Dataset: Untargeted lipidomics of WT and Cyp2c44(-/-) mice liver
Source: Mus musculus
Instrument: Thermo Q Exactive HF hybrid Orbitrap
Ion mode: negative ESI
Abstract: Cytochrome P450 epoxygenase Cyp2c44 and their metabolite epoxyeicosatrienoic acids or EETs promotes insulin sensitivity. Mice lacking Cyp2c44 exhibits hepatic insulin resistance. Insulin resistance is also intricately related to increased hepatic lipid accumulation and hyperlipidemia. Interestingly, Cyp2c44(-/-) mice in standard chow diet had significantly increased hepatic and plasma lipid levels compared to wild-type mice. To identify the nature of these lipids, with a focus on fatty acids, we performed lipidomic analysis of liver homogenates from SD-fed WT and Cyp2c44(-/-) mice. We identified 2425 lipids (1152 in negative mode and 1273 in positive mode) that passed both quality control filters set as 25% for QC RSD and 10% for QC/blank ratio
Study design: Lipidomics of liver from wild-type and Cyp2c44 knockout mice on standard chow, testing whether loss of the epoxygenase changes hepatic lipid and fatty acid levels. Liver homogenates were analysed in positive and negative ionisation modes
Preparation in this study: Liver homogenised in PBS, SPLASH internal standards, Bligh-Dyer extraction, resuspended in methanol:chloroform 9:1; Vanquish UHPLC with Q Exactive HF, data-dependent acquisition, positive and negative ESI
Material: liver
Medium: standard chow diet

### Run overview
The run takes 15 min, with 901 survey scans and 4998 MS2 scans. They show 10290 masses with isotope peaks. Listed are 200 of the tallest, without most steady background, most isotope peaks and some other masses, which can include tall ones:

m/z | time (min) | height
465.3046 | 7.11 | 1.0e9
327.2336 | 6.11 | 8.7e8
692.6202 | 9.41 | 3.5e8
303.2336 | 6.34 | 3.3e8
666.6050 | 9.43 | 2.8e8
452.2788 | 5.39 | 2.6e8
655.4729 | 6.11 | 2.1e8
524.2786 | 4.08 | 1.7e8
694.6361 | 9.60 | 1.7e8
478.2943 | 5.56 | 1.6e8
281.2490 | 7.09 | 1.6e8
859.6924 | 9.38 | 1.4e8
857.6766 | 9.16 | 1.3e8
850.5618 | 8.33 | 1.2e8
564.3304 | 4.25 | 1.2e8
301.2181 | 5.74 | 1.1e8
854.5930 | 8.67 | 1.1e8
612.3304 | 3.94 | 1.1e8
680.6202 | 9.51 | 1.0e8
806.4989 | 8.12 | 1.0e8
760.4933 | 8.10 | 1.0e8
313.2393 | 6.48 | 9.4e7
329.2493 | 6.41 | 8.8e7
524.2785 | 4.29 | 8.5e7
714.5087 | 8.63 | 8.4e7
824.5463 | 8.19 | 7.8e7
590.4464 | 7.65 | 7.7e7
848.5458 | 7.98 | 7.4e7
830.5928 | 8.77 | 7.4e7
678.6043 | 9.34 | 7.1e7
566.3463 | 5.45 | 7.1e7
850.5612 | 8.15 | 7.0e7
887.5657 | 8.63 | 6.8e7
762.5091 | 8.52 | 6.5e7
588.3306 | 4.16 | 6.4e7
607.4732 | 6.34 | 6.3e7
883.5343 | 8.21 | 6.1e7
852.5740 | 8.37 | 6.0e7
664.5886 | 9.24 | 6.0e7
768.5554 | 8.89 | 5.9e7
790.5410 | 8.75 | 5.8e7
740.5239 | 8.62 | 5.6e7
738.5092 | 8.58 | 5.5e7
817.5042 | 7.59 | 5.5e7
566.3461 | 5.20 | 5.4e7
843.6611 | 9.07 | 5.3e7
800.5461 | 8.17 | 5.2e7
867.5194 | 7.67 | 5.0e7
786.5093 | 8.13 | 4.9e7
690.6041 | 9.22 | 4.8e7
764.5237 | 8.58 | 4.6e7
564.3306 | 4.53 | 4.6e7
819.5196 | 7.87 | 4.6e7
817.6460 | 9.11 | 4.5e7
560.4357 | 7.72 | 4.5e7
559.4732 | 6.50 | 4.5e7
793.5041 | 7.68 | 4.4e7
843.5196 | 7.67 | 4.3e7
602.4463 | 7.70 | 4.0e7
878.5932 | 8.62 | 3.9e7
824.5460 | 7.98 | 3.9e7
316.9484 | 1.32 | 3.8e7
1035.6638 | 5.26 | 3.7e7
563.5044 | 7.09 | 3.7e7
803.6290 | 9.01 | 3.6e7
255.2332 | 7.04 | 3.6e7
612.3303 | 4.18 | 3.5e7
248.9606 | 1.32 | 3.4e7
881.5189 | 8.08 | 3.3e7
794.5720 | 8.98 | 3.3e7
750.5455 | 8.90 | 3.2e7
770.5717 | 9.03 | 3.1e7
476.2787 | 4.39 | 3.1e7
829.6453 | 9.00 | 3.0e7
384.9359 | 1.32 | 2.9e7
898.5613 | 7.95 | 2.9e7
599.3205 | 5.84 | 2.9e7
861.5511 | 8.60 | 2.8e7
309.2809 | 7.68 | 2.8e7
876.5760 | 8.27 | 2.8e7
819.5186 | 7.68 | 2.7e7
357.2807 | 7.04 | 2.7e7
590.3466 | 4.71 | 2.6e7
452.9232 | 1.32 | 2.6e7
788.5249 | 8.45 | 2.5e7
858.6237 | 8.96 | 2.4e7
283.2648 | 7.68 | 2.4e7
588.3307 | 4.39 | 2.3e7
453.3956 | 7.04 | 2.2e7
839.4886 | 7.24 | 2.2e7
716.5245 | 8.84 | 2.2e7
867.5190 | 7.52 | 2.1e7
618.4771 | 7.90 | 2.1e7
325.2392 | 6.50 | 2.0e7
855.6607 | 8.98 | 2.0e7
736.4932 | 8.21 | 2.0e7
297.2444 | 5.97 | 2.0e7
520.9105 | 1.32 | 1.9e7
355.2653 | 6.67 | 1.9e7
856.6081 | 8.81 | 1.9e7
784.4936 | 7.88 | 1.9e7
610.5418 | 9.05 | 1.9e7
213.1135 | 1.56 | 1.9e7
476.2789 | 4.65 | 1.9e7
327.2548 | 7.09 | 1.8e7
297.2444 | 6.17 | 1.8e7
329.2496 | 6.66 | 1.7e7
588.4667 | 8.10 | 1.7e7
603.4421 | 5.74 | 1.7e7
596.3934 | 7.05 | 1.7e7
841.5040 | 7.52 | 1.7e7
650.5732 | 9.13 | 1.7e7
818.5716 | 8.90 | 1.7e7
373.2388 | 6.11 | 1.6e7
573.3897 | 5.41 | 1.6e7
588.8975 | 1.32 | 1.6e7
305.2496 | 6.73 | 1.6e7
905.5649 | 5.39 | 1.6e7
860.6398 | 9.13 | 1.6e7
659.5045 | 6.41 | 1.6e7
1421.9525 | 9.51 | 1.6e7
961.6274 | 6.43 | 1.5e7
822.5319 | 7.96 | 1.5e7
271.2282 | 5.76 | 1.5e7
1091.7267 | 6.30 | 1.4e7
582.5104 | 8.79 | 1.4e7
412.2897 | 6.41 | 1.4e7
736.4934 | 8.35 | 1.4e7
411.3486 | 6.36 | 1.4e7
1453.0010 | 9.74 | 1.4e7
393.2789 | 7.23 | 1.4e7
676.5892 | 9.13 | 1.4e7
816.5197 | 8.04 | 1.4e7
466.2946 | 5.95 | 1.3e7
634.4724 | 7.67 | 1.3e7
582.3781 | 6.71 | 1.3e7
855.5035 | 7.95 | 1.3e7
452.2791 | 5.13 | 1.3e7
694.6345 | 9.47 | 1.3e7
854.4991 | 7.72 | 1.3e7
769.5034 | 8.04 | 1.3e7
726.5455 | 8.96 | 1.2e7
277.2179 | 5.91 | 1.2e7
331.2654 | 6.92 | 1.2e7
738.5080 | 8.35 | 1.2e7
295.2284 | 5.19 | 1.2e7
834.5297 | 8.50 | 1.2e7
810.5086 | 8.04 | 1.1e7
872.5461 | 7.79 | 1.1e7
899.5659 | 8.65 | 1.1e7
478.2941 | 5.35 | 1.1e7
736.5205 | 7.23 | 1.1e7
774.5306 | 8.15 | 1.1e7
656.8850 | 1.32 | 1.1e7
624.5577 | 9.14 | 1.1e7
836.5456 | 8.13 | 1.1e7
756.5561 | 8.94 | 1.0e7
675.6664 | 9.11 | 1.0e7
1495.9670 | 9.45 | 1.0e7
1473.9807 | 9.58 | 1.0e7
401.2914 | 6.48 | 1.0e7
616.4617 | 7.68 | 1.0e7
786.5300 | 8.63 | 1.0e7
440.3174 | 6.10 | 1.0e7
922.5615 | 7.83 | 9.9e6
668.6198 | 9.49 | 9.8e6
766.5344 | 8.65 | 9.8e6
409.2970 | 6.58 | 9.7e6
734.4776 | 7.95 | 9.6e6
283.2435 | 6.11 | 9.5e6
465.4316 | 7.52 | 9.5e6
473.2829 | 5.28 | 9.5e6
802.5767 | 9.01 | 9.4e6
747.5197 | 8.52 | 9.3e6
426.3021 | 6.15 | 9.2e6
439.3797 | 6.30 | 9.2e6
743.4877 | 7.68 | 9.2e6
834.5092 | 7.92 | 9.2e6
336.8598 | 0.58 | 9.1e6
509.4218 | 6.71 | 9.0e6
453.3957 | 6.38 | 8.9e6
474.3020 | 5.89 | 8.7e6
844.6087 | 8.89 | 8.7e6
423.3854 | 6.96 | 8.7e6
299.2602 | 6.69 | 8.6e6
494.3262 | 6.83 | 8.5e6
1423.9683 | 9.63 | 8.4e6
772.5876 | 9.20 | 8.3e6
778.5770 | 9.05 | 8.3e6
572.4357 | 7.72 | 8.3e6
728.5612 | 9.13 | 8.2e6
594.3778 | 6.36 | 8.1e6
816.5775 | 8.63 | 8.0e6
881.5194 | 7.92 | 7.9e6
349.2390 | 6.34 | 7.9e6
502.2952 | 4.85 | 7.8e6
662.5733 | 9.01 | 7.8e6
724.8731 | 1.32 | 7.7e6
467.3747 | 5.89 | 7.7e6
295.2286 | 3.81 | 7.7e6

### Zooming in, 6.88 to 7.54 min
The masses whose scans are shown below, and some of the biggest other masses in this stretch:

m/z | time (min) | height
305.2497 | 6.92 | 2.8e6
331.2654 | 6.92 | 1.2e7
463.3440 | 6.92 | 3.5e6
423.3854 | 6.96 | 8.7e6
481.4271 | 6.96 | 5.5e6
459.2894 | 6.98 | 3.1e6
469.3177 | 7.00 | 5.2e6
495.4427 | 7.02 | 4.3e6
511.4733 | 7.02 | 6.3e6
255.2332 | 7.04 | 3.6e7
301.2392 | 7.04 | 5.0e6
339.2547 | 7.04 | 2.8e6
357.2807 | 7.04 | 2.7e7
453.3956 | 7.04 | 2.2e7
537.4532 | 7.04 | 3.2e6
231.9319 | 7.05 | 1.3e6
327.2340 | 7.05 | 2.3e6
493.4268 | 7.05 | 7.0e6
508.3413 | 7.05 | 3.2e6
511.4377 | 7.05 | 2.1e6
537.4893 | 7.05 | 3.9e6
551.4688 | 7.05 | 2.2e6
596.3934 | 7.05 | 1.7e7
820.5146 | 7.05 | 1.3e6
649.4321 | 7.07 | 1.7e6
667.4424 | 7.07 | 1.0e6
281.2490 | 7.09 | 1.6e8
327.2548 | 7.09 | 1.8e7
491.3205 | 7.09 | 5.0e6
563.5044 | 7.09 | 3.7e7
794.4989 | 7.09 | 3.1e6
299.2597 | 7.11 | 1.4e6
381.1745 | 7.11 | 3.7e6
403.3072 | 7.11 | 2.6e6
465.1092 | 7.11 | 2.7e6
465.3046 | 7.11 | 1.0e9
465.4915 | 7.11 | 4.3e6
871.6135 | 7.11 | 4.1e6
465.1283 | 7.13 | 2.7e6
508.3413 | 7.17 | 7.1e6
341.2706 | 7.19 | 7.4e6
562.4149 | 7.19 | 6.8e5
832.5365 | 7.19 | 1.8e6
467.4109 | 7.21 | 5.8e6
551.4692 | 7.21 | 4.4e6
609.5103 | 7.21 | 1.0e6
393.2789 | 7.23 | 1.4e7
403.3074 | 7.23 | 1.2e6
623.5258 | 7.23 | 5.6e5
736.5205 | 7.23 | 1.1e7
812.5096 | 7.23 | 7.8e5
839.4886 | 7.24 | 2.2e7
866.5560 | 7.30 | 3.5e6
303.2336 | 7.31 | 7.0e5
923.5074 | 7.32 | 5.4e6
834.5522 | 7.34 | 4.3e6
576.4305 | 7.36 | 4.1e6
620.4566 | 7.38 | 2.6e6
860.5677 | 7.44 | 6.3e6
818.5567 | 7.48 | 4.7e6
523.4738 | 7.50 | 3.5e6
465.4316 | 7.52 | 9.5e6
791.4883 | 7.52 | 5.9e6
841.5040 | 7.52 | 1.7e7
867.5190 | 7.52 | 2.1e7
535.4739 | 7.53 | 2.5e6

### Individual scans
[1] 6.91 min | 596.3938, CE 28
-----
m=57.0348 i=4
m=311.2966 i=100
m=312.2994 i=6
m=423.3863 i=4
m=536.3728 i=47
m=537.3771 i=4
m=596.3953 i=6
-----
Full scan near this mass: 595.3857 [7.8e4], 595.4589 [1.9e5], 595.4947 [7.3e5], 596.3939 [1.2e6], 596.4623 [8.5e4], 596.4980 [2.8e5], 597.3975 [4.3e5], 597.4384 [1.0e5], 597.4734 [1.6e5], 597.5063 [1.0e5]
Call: lysophosphatidylcholine; LPC 20:0; C28H58NO7P; [M+HCOO]-.
Peaks:
- 57.0348: C3H5O-
- 311.2966: C20H39O2-
- 423.3863: C27H51O3-
- 536.3728: C27H55NO7P-
- 596.3953: C29H59NO9P- (precursor)

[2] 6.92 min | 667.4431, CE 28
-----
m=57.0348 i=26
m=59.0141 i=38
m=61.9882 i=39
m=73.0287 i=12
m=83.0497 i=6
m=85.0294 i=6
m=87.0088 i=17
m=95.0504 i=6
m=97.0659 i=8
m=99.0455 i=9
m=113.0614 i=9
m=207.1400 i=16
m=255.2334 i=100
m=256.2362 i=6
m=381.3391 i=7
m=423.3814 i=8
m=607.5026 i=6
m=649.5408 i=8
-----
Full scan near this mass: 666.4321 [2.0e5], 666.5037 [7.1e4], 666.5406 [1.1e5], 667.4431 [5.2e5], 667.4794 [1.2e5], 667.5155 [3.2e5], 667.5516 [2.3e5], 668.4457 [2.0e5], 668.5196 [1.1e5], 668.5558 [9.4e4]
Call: Best ion formula, uncertain: C35H62F3O8-. This ion alone may not settle the call. (p = 0.62) The spectrum may be mixed.
Peaks:
- 57.0348: C3H5O-
- 59.0141: C2H3O2-
- 73.0287: C3H5O2-
- 83.0497: C5H7O-
- 85.0294: C4H5O2-
- 87.0088: C3H3O3-
- 95.0504: C6H7O-
- 97.0659: C6H9O-
- 99.0455: C5H7O2-
- 113.0614: C6H9O2-
- 255.2334: C16H31O2-
- 381.3391: C24H45O3-

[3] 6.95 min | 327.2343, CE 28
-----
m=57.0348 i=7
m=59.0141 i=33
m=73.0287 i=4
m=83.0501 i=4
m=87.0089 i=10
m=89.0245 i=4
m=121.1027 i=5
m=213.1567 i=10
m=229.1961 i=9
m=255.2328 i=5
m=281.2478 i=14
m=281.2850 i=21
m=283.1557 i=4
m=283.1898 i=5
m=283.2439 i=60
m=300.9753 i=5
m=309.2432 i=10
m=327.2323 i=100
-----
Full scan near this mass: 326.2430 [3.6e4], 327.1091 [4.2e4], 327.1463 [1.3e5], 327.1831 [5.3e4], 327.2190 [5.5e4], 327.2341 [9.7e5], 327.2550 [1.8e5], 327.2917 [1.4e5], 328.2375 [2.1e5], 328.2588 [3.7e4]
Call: The ion is C22H31O2-. (p = 0.99). Class: Fatty Acyls. May be an in-source fragment.
Peaks:
- 57.0348: C3H5O-
- 59.0141: C2H3O2-
- 73.0287: C3H5O2-
- 83.0501: C5H7O-
- 121.1027: C9H13-
- 229.1961: C17H25-
- 283.2439: C21H31-
- 327.2323: C22H31O2- (precursor)

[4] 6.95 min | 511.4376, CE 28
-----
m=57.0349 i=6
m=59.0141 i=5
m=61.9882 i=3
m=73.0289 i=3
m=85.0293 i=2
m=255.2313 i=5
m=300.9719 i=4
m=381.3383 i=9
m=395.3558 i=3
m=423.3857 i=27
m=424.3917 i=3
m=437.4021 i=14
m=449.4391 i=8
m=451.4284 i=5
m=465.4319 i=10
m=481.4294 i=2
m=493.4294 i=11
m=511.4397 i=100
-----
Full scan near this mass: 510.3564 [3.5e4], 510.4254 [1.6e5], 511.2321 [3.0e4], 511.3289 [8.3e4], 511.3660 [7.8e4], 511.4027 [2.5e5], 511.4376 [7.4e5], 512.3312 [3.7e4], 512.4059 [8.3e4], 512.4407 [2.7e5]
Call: The ion is C31H59O5-. (p = 0.99).
Peaks:
- 57.0349: C3H5O-
- 59.0141: C2H3O2-
- 73.0289: C3H5O2-
- 85.0293: C4H5O2-
- 381.3383: C24H45O3-
- 423.3857: C27H51O3-
- 437.4021: C28H53O3-
- 465.4319: C30H57O3-
- 511.4397: C31H59O5- (precursor)

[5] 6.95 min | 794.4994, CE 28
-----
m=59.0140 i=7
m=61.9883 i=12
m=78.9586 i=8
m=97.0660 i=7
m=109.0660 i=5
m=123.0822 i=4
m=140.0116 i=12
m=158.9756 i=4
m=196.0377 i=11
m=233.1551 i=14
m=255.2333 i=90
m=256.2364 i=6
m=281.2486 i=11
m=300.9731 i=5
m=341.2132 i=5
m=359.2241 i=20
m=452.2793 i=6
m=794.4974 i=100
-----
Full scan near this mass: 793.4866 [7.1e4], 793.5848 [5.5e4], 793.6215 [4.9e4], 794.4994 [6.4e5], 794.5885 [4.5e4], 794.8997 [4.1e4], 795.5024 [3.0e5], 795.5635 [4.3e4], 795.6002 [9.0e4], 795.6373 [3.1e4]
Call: The ion is C43H73NO10P-. (p = 0.97). Class: Glycerophospholipids.
Peaks:
- 59.0140: C2H3O2-
- 78.9586: O3P-
- 97.0660: C6H9O-
- 109.0660: C7H9O-
- 123.0822: C8H11O-
- 140.0116: C2H7NO4P-
- 196.0377: C5H11NO5P-
- 233.1551: C15H21O2-
- 255.2333: C16H31O2-
- 281.2486: C18H33O2-
- 341.2132: C22H29O3-
- 359.2241: C22H31O4-
- 452.2793: C21H43NO7P-
- 794.4974: C43H73NO10P- (precursor)

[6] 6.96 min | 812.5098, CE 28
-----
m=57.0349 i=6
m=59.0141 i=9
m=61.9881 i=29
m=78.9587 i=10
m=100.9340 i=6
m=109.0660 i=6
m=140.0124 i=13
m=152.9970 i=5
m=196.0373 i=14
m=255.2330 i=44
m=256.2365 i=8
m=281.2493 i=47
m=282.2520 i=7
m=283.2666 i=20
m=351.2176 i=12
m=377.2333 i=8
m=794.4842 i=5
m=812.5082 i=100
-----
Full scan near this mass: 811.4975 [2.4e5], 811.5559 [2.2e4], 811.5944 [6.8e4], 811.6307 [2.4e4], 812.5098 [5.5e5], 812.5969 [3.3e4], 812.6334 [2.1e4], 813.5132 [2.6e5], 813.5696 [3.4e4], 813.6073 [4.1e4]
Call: Best ion formula, uncertain: C43H75NO11P-. (p = 0.78).
Peaks:
- 57.0349: C3H5O-
- 59.0141: C2H3O2-
- 78.9587: O3P-
- 109.0660: C7H9O-
- 140.0124: C2H7NO4P-
- 152.9970: C3H6O5P-
- 196.0373: C9H8O5-•
- 255.2330: C16H31O2-
- 281.2493: C18H33O2-
- 351.2176: C20H31O5-
- 377.2333: C22H33O5-
- 812.5082: C43H75NO11P- (precursor)

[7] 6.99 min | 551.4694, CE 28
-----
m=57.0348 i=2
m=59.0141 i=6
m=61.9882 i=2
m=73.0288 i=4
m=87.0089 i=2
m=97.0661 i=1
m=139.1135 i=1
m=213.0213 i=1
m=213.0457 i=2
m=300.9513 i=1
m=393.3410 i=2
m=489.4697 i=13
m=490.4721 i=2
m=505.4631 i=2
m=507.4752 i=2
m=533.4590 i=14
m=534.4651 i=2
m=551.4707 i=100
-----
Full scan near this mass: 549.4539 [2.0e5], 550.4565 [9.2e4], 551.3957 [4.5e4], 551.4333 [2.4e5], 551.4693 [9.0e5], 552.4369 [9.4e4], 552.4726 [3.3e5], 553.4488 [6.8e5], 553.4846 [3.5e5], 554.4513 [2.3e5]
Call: The ion is C34H63O5-. (p = 0.99).
Peaks:
- 57.0348: C3H5O-
- 59.0141: C2H3O2-
- 73.0288: C3H5O2-
- 87.0089: C3H3O3-
- 97.0661: C6H9O-
- 139.1135: C9H15O-
- 489.4697: C33H61O2-
- 505.4631: C33H61O3-
- 533.4590: C34H61O4-
- 551.4707: C34H63O5- (precursor)

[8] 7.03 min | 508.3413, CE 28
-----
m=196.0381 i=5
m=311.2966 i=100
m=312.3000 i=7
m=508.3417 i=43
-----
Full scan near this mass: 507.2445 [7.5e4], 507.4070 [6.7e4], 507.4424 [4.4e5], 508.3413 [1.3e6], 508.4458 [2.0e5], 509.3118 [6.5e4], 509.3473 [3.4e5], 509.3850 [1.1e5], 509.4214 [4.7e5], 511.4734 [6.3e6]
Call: Lipid: LPE 20:0 (C25H52NO7P, [M-H]-). The spectrum gives chain length, not branching or attachment site.
Peaks:
- 196.0381: C5H11NO5P-
- 311.2966: C20H39O2-
- 508.3417: C25H51NO7P- (precursor)

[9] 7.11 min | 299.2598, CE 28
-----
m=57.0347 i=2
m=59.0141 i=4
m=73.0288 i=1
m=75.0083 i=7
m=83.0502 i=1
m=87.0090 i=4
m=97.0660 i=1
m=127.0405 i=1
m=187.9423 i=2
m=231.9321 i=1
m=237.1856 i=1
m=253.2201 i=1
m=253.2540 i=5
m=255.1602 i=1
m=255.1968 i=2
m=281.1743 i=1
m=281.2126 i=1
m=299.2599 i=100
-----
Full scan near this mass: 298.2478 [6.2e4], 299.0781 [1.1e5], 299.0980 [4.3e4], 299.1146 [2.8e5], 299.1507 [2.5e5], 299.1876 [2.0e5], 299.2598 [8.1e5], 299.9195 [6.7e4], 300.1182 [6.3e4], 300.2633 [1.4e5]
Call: The ion is C18H35O3-. (p = 0.99).
Peaks:
- 57.0347: C3H5O-
- 59.0141: C2H3O2-
- 73.0288: C3H5O2-
- 75.0083: C2H3O3-
- 83.0502: C5H7O-
- 87.0090: C3H3O3-
- 97.0660: C6H9O-
- 237.1856: C15H25O2-
- 253.2540: C17H33O-
- 255.1968: C15H27O3-
- 299.2599: C18H35O3- (precursor)

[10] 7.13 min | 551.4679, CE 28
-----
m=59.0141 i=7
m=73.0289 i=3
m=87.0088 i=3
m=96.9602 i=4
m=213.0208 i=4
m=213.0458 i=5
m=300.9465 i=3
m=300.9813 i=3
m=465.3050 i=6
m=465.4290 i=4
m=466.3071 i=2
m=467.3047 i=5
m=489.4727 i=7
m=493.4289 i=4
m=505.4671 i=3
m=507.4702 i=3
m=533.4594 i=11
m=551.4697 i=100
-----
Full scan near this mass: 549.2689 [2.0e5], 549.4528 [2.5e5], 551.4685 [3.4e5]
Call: The ion is C34H63O5-. This scan alone may not settle the call.

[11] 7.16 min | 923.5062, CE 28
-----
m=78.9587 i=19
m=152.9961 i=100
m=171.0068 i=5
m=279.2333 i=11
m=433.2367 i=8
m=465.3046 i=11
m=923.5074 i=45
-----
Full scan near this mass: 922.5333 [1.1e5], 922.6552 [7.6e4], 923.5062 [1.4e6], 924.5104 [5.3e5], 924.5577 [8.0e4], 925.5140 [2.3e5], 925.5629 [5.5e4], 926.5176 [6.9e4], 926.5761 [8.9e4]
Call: [M-H]- of C45H82O15P2: DLCL 36:4, CCCCCC=CC=CCCCCCCCCC(=O)OCC(O)COP(=O)(O)OCC(O)COP(=O)(O)OCC(O)COC(=O)CCCCCCCCC=CC=CCCCCC, or an isomer much like it. (p = 0.98). Class: Glycerophospholipids.
Peaks:
- 78.9587: O3P-
- 152.9961: C3H6O5P-
- 171.0068: C3H8O6P-
- 279.2333: C18H31O2-
- 433.2367: C21H38O7P-
- 923.5074: C45H81O15P2- (precursor)
Possible structures for C45H82O15P2 [M-H]- (probability):
- DLCL 36:4, CCCCCC=CC=CCCCCCCCCC(=O)OCC(O)COP(=O)(O)OCC(O)COP(=O)(O)OCC(O)COC(=O)CCCCCCCCC=CC=CCCCCC 41%
- something else 59%

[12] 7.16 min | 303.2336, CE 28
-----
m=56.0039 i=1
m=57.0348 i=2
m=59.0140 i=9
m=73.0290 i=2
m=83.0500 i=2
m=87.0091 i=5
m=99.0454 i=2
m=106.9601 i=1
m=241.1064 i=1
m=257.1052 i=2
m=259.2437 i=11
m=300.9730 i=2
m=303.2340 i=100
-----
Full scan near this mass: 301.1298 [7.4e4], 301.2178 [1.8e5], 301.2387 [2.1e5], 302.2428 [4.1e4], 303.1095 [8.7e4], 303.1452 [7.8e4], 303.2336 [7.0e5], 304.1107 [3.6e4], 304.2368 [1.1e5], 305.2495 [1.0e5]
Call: The ion is C20H31O2-. May be an in-source fragment. (p = 0.96).
Peaks:
- 57.0348: C3H5O-
- 59.0140: C2H3O2-
- 73.0290: C3H5O2-
- 83.0500: C5H7O-
- 99.0454: C5H7O2-
- 259.2437: C19H31-
- 303.2340: C20H31O2- (precursor)

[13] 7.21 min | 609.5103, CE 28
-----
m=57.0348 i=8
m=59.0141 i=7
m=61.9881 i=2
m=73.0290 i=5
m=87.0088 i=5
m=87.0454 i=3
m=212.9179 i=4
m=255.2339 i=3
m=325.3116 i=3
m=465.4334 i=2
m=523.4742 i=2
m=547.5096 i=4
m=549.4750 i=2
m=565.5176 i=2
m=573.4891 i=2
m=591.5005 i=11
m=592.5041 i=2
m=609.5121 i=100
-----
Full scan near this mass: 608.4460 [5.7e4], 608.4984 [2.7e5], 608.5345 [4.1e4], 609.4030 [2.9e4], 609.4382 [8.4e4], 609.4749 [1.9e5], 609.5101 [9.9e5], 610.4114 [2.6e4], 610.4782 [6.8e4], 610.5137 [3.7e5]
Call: Best ion formula, uncertain: C37H69O6-. This scan alone may not settle the call. (p = 0.69).
Peaks:
- 57.0348: C3H5O-
- 59.0141: C2H3O2-
- 73.0290: C3H5O2-
- 87.0088: C3H3O3-
- 87.0454: C4H7O2-
- 255.2339: C16H31O2-
- 325.3116: C21H41O2-
- 465.4334: C30H57O3-
- 523.4742: C33H63O4-
- 547.5096: C36H67O3-
- 573.4891: C37H65O4-
- 591.5005: C37H67O5-
- 609.5121: C37H69O6- (precursor)

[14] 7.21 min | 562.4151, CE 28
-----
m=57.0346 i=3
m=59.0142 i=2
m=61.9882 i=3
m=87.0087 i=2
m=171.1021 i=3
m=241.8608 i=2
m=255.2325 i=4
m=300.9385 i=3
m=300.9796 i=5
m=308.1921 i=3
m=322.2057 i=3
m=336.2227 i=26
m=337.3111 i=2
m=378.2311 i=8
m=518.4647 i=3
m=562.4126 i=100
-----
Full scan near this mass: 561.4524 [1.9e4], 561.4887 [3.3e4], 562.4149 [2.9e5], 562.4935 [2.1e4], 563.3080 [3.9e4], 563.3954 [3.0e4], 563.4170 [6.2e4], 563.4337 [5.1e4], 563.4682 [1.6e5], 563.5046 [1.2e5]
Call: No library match. No confident formula. Low-mass fragments fit 87.0087 C3H3O3-, 59.0142 C2H3O2-, 57.0346 C3H5O-.

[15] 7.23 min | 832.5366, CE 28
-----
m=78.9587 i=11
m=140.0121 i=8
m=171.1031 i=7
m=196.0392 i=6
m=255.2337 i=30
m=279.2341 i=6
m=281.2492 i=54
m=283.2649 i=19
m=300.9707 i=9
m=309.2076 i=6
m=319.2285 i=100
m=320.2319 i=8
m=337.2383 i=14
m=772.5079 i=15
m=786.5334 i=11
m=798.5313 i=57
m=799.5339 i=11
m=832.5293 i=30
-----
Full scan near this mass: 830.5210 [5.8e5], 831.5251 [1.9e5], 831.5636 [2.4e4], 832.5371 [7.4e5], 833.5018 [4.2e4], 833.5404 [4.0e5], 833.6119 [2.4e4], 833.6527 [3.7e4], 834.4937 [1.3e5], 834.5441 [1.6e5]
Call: Best ion formula, uncertain: C43H79NO12P-. This ion alone may not settle the call. (p = 0.58).
Peaks:
- 78.9587: O3P-
- 140.0121: C2H7NO4P-
- 171.1031: C9H15O3-
- 196.0392: C5H11NO5P-
- 255.2337: C16H31O2-
- 279.2341: C18H31O2-
- 281.2492: C18H33O2-
- 283.2649: C18H35O2-
- 309.2076: C18H29O4-
- 319.2285: C20H31O3-
- 337.2383: C20H33O4-
- 832.5293: C43H79NO12P- (precursor)

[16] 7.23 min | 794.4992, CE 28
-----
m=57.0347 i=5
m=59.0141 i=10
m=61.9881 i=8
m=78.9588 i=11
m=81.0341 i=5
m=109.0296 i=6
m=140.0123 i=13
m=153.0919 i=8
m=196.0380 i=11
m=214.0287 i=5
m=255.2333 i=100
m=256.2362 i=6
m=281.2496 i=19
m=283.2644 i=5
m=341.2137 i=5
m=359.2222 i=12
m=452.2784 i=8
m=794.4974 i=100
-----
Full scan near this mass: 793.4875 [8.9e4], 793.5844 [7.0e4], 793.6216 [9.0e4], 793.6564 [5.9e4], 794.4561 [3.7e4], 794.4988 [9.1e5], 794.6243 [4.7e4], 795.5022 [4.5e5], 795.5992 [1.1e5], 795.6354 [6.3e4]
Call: Likely formula C43H74NO10P ([M-H]-, ion C43H73NO10P-). (p = 0.95). Class: Glycerophospholipids.
Peaks:
- 57.0347: C3H5O-
- 59.0141: C2H3O2-
- 78.9588: O3P-
- 81.0341: C5H5O-
- 109.0296: C6H5O2-
- 140.0123: C2H7NO4P-
- 153.0919: C9H13O2-
- 196.0380: C5H11NO5P-
- 214.0287: C8H9NO4P-
- 255.2333: C16H31O2-
- 281.2496: C18H33O2-
- 283.2644: C18H35O2-
- 341.2137: C22H29O3-
- 452.2784: C21H43NO7P-
- 794.4974: C43H73NO10P- (precursor)

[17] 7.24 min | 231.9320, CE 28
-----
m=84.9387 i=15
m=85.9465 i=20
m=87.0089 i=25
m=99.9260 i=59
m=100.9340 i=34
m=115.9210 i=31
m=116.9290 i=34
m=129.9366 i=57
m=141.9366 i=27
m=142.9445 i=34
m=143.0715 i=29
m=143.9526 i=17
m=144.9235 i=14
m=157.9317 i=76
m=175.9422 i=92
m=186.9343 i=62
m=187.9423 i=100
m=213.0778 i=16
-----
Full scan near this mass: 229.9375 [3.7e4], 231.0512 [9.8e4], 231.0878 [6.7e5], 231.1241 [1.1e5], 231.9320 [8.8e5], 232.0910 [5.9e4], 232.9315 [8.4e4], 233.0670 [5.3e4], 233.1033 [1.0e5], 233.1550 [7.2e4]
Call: Likely inorganic or metal-containing ion. (p = 0.80)

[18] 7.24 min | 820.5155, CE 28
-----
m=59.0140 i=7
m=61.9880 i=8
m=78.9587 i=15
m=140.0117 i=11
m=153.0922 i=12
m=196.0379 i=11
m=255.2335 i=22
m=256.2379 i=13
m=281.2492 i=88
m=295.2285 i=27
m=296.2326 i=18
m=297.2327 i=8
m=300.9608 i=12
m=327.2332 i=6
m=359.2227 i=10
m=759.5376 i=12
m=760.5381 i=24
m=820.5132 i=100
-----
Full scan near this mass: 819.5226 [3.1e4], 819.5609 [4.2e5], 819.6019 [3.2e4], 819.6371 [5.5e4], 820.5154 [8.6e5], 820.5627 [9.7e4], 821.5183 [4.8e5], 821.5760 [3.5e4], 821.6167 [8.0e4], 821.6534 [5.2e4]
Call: Likely the lipid PE 40:7;O2 (C45H76NO10P, [M-H]-). This scan alone may not settle the call. (p = 0.72).
Peaks:
- 59.0140: C2H3O2-
- 78.9587: O3P-
- 140.0117: C2H7NO4P-
- 153.0922: C9H13O2-
- 196.0379: C5H11NO5P-
- 255.2335: C16H31O2-
- 281.2492: C18H33O2-
- 295.2285: C18H31O3-
- 327.2332: C22H31O2-
- 359.2227: C22H31O4-
- 820.5132: C45H75NO10P- (precursor)

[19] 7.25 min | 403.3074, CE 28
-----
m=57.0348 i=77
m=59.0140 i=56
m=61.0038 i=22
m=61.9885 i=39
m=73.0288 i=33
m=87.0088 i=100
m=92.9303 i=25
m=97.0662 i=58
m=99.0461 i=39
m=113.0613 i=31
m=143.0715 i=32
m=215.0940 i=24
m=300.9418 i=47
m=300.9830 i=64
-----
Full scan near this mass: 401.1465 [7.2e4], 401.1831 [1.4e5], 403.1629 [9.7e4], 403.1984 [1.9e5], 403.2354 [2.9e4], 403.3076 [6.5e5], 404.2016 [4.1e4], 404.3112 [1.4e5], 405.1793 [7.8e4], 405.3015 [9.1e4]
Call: Best ion formula, uncertain: C22H43O6-. This scan alone may not settle the call. (p = 0.85).
Peaks:
- 57.0348: C3H5O-
- 59.0140: C2H3O2-
- 73.0288: C3H5O2-
- 87.0088: C3H3O3-
- 97.0662: C6H9O-
- 99.0461: C5H7O2-
- 113.0613: C6H9O2-
- 143.0715: C7H11O3-

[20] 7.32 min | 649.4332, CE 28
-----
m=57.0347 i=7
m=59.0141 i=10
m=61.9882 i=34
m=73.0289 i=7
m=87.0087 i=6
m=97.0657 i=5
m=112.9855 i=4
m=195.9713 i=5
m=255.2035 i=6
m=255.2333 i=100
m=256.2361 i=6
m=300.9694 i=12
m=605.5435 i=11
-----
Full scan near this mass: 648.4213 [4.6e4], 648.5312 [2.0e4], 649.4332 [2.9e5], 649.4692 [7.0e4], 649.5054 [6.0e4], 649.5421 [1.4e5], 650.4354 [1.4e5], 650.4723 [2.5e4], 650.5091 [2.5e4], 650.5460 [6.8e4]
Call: Best ion formula, uncertain: C37H61O9-. (p = 0.81).
Peaks:
- 57.0347: C3H5O-
- 59.0141: C2H3O2-
- 73.0289: C3H5O2-
- 87.0087: C3H3O3-
- 97.0657: C6H9O-
- 255.2333: C16H31O2-

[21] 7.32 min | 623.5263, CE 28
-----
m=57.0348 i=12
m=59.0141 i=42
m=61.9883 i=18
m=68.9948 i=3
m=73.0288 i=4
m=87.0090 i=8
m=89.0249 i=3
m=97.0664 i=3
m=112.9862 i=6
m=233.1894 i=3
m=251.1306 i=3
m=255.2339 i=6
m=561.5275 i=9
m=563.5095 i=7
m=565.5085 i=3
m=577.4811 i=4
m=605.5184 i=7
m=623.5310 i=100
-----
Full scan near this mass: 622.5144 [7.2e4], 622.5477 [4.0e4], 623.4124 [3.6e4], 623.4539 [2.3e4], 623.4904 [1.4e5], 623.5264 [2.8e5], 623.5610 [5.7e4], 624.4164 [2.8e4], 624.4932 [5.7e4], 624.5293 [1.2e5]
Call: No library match. No confident formula. Low-mass fragments fit 97.0664 C6H9O-, 89.0249 C3H5O3-, 87.0090 C3H3O3-, 59.0141 C2H3O2-, 57.0348 C3H5O-.

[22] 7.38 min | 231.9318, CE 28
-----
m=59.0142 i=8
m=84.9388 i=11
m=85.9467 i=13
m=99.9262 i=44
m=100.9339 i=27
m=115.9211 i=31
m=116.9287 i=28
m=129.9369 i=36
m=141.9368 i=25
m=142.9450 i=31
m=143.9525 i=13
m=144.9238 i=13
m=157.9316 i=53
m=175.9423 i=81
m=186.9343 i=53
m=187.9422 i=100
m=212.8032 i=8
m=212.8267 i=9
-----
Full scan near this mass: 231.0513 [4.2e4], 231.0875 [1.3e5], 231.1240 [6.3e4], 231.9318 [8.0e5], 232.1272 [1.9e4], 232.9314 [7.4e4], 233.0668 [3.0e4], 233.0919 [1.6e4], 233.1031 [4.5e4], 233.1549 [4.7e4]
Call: Likely inorganic or metal-containing ion. (p = 0.80)

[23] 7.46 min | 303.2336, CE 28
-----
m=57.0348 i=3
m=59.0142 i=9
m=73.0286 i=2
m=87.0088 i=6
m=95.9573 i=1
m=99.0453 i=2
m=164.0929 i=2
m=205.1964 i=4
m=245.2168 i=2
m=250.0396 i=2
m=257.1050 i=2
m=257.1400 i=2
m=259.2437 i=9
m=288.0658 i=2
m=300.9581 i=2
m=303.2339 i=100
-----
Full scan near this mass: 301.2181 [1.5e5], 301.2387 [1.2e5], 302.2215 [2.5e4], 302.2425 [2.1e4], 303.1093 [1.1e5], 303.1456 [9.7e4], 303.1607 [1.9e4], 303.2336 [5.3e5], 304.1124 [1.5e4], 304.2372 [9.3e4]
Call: Best ion formula, uncertain: C20H31O2-. This scan alone may not settle the call. (p = 0.87).
Peaks:
- 57.0348: C3H5O-
- 59.0142: C2H3O2-
- 73.0286: C3H5O2-
- 99.0453: C5H7O2-
- 205.1964: C15H25-
- 259.2437: C19H31-
- 303.2339: C20H31O2- (precursor)

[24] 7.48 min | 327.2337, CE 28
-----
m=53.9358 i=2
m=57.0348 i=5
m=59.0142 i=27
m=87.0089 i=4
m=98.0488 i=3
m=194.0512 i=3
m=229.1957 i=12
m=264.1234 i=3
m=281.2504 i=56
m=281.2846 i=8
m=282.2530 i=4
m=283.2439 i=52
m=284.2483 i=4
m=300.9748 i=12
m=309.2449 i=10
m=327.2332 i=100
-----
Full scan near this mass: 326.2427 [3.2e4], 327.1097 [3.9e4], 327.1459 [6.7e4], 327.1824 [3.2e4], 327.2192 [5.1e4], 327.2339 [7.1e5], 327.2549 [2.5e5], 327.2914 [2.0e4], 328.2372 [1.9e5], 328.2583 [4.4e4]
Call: The ion is C22H31O2-. (p = 0.99). Class: Fatty Acyls.
Peaks:
- 57.0348: C3H5O-
- 59.0142: C2H3O2-
- 229.1957: C17H25-
- 283.2439: C21H31-
- 327.2332: C22H31O2- (precursor)

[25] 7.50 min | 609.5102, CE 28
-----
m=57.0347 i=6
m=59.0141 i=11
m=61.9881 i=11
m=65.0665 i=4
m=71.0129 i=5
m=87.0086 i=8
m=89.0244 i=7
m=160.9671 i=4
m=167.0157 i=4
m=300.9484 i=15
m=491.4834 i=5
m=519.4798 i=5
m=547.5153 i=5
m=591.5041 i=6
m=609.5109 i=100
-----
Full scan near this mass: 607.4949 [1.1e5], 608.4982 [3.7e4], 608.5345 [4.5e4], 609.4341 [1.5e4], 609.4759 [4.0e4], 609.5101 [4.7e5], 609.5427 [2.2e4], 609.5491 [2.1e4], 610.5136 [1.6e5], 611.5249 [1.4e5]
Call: Best ion formula, uncertain: C37H69O6-.

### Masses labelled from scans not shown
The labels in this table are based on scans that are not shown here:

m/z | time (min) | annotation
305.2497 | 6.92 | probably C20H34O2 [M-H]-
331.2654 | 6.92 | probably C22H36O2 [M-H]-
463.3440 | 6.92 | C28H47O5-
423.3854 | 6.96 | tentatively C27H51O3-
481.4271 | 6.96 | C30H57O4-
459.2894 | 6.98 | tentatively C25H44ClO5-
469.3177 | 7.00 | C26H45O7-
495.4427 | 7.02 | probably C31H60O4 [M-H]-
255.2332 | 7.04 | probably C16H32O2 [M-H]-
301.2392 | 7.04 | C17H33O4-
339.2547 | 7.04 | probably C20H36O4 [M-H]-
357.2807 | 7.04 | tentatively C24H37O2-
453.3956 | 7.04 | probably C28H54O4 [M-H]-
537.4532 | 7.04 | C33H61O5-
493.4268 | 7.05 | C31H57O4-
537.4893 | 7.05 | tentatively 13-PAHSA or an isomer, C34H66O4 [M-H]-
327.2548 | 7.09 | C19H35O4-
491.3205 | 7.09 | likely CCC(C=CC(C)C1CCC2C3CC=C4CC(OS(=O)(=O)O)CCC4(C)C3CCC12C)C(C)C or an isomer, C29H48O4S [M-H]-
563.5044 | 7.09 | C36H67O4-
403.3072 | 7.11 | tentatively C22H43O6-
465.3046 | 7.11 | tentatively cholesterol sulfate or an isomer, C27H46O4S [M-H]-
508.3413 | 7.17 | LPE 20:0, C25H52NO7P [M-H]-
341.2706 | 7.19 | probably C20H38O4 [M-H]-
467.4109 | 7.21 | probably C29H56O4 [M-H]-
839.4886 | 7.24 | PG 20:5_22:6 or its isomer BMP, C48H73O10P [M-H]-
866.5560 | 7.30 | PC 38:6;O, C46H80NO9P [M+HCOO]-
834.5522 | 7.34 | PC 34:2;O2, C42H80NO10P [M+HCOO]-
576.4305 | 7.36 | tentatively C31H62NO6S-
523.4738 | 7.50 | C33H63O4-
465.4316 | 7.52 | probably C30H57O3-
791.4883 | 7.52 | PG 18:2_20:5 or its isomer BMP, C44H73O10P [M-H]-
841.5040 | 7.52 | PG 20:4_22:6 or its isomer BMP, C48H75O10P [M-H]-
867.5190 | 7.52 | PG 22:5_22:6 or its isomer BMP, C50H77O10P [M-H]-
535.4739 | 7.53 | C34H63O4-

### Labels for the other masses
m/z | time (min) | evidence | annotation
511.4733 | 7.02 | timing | probably [2M-H]- of the molecule that gives 255.2332 (C16H32O2)
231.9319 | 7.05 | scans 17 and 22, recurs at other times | probably an inorganic or metal-containing ion (perhaps background, or a peak's tail)
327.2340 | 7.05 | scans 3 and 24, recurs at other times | C22H31O2- (perhaps background, or a peak's tail)
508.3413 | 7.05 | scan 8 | LPE 20:0, C25H52NO7P [M-H]-
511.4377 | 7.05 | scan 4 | C31H59O5-
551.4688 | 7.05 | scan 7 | C34H63O5-
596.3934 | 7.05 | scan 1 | LPC 20:0, C28H58NO7P [M+HCOO]-
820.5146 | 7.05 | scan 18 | likely PE 40:7;O2, C45H76NO10P [M-H]-
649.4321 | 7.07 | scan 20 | tentatively C37H61O9-
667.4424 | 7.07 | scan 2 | tentatively C35H62F3O8- (the spectrum may be mixed)
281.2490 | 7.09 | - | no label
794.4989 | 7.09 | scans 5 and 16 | probably C43H74NO10P [M-H]-
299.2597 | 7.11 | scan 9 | C18H35O3-
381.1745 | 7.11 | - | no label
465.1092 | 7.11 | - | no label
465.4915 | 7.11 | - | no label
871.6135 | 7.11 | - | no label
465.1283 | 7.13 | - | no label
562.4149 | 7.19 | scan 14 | no label
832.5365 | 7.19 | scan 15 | tentatively C43H79NO12P-
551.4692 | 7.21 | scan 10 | probably C34H63O5-
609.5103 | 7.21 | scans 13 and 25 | tentatively C37H69O6-
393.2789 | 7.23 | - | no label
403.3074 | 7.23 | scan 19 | tentatively C22H43O6-
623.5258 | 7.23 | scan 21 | no label
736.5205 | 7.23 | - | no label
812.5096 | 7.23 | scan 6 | tentatively C43H75NO11P-
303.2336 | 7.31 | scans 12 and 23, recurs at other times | C20H31O2- (perhaps background, or a peak's tail)
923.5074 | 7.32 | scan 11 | DLCL 36:4 or an isomer, C45H82O15P2 [M-H]-
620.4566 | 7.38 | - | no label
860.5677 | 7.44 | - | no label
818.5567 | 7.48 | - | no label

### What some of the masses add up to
- At 7.04 min, 2 masses probably come from one molecule, C16H32O2: 255.2332 [M-H]- and 511.4733 [2M-H]-.